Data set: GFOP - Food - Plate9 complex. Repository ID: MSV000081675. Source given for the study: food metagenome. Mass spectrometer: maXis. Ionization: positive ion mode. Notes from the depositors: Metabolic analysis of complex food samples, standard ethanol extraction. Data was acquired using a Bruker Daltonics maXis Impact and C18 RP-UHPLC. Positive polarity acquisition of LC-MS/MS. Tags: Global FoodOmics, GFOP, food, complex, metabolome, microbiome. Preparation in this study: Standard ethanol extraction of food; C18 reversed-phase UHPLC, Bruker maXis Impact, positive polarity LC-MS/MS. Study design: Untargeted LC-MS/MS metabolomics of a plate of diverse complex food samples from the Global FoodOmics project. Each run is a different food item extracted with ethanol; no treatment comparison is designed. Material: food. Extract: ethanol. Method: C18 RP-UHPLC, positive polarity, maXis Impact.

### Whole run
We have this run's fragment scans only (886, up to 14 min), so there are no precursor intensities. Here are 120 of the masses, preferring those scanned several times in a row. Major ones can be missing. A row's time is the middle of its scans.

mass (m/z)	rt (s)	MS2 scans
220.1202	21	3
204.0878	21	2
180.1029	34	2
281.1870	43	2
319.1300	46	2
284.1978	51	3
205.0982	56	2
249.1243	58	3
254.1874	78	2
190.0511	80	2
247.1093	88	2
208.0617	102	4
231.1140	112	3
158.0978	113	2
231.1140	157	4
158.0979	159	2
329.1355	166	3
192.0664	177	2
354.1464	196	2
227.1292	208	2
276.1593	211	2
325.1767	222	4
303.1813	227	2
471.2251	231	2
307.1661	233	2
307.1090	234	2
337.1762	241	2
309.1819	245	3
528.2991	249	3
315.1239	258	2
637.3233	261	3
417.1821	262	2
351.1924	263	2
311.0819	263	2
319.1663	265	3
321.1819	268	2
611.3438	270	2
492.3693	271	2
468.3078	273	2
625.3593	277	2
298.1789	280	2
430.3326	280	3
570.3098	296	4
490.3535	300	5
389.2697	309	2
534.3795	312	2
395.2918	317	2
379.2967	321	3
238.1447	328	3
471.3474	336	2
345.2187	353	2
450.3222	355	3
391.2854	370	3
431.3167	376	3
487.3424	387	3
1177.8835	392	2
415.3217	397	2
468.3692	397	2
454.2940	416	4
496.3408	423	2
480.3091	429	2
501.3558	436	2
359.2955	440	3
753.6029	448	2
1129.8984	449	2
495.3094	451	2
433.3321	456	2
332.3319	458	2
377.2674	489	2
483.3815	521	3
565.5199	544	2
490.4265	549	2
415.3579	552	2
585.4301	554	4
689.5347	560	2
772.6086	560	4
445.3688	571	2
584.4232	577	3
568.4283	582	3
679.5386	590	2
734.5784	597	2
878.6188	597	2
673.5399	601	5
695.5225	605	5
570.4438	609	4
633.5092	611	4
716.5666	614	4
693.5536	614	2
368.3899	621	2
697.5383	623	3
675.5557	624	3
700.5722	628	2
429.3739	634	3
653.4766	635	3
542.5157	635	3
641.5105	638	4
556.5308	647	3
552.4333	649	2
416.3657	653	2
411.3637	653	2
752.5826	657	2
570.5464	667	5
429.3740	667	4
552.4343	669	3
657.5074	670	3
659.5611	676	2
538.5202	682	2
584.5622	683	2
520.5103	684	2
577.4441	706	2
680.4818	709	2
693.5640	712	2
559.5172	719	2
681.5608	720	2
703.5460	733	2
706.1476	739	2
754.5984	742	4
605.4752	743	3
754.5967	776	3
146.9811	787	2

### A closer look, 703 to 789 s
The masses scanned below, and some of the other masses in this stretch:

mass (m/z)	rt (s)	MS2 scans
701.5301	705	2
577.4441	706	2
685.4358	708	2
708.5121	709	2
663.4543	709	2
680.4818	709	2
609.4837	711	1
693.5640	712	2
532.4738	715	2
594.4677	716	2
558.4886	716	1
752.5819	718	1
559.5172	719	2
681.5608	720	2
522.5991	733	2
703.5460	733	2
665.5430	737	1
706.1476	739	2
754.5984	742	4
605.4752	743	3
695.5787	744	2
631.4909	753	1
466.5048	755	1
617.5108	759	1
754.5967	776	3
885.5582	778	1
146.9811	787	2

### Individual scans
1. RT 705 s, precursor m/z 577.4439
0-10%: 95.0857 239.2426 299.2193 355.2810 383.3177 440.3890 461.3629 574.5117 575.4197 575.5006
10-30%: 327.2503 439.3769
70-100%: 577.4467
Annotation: Ion formula C33H62NaO6+; adduct and structure open. This scan alone may not settle the call.

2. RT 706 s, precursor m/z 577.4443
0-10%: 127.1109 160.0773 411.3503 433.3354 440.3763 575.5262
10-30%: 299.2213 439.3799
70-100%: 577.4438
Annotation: Ion formula C33H62NaO6+; adduct and structure open. This scan alone may not settle the call.

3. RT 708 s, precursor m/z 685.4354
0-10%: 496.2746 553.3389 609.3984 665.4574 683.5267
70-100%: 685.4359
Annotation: Ion formula probably C42H63NaO4P+. This ion alone may not settle the call.

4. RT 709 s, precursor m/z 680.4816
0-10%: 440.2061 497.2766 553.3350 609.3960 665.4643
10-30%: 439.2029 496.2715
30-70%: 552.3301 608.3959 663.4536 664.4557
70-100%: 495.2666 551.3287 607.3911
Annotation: Ion formula probably C42H67NO4P+.

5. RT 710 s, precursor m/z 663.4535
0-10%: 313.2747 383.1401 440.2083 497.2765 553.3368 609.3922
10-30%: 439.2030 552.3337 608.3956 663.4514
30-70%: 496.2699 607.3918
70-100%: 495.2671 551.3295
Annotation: Level 2: Tris(2,4-di-tert-butylphenyl)phosphate | C42H63O4P | [M+H]+ | CC(C)(C)c1ccc(OP(=O)(Oc2ccc(C(C)(C)C)cc2C(C)(C)C)Oc2ccc(C(C)(C)C)cc2C(C)(C)C)c(C(C)(C)C)c1 Isomers are not excluded.
Peak assignments:
m/z 663.4514 precursor
m/z 607.3918 C38H56O4P+ loss of C4H8
m/z 551.3295 C34H48O4P+ loss of C8H16
m/z 495.2671 C30H40O4P+ loss of C12H24

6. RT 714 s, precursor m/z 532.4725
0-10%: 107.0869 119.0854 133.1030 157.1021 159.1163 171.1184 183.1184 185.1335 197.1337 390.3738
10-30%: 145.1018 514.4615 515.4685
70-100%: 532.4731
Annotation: Losses from the precursor: H2O to 514.4615. Small ions: 171.1184 C13H15+, 157.1021 C12H13+, 145.1018 C11H13+, 119.0854 C9H11+, 107.0869 C8H11+. No formula scored well. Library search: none.

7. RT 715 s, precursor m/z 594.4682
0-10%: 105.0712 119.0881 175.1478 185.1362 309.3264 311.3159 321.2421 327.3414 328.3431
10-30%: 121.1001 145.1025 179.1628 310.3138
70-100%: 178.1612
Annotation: Small ions: 145.1025 C11H13+, 105.0712 C8H9+. No formula scored well. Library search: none.

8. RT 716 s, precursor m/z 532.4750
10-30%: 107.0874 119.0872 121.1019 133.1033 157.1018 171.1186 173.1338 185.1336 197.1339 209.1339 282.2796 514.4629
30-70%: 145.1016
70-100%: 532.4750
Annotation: Level 4: C34H61NO3 | [M+H]+.
Peak assignments:
m/z 532.4750 precursor
m/z 514.4629 C34H60NO2+ loss of H2O
m/z 282.2796 C18H36NO+
m/z 209.1339 C16H17+
m/z 197.1339 C15H17+
m/z 185.1336 C14H17+
m/z 173.1338 C13H17+
m/z 171.1186 C13H15+
m/z 157.1018 C12H13+
m/z 145.1016 C11H13+
m/z 121.1019 C9H13+
m/z 119.0872 C9H11+

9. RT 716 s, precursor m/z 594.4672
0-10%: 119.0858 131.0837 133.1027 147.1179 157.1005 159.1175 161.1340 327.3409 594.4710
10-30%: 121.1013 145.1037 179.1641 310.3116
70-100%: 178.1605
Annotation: Small ions: 161.1340 C12H17+, 159.1175 C12H15+, 147.1179 C11H15+, 133.1027 C10H13+, 121.1013 C9H13+, 119.0858 C9H11+. No formula scored well. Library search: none.

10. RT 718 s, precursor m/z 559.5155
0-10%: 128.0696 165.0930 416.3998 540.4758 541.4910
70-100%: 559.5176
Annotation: Ion formula probably C34H68N2NaO2+. This ion alone may not settle the call.

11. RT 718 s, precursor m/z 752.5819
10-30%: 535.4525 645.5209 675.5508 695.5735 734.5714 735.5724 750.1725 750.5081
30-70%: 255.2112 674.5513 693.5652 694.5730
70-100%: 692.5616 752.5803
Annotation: Losses from the precursor: H2O to 734.5714, C2H4O2 to 692.5616. No formula scored well. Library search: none.

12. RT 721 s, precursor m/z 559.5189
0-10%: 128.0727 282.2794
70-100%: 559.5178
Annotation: Tentatively N-[2-(hexadecanoylamino)ethyl]hexadecanamide, CCCCCCCCCCCCCCCC(=O)NCCNC(=O)CCCCCCCCCCCCCCC or a related isomer (C34H68N2O2, [M+Na]+). This ion alone may not settle the call. (p = 0.62).
Peak assignments:
m/z 559.5178 precursor
m/z 282.2794 C18H36NO+

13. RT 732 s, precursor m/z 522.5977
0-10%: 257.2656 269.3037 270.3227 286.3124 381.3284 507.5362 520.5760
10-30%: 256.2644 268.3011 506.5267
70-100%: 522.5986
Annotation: Ion formula C36H76N+; adduct and structure open. This scan alone may not settle the call.

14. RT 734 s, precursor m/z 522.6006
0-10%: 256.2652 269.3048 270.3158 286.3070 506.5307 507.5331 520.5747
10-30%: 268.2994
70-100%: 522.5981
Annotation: Ion formula probably C36H76N+. This scan alone may not settle the call.

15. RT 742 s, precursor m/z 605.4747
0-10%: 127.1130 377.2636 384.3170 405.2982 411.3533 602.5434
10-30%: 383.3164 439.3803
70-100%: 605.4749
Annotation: Ion C35H66NaO6+, likely [M+Na]+ of C35H66O6; structure open. (p = 0.94). Likely class: Glycerolipids.
Peak assignments:
m/z 605.4749 precursor
m/z 405.2982 C23H42NaO4+
m/z 127.1130 C8H15O+

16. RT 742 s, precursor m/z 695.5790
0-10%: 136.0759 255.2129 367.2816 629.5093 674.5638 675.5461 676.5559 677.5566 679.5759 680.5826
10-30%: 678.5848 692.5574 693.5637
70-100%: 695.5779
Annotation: Likely inorganic or metal-containing ion. (p = 0.80)

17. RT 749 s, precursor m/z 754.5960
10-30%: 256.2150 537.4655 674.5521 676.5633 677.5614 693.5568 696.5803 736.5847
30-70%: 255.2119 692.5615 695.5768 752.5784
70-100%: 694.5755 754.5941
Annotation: Losses from the precursor: C2H4O2 to 694.5755. No formula scored well. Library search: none.

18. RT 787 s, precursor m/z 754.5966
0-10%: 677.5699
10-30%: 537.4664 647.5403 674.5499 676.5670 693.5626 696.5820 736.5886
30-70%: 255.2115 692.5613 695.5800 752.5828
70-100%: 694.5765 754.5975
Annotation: Losses from the precursor: H2O to 736.5886, C2H4O2 to 694.5765. No formula scored well. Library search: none.

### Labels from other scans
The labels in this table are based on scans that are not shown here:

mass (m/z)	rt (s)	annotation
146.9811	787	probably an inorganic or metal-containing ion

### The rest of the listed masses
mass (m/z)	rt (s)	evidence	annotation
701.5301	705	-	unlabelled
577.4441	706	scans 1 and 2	probably C33H62NaO6+
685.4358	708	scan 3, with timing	probably [M+Na]+ of the molecule that gives 663.4543 (putatively Tris(2,4-di-tert-butylphenyl)phosphate), usually a lab contaminant
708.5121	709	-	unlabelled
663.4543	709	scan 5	putatively Tris(2,4-di-tert-butylphenyl)phosphate, C42H63O4P [M+H]+, usually a lab contaminant
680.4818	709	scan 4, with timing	probably [M+NH4]+ of the molecule that gives 663.4543 (putatively Tris(2,4-di-tert-butylphenyl)phosphate), usually a lab contaminant
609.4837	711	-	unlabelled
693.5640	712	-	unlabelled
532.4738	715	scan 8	probably C34H61NO3 [M+H]+
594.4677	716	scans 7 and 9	unlabelled
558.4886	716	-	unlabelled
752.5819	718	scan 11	unlabelled
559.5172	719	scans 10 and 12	tentatively N-[2-(hexadecanoylamino)ethyl]hexadecanamide or an isomer, C34H68N2O2 [M+Na]+, usually a lab contaminant
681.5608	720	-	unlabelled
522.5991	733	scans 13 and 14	probably C36H76N+
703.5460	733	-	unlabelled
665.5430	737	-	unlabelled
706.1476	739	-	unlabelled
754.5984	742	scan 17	unlabelled
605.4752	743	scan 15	probably C35H66O6 [M+Na]+
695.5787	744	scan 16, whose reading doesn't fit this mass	unlabelled
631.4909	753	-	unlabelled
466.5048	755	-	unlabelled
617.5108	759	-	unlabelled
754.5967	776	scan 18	unlabelled
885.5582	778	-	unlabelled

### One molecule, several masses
- At 709 s, 3 masses probably come from one molecule, putatively Tris(2,4-di-tert-butylphenyl)phosphate (C42H63O4P), usually a lab contaminant: 663.4543 [M+H]+, 685.4358 [M+Na]+ and 680.4818 [M+NH4]+.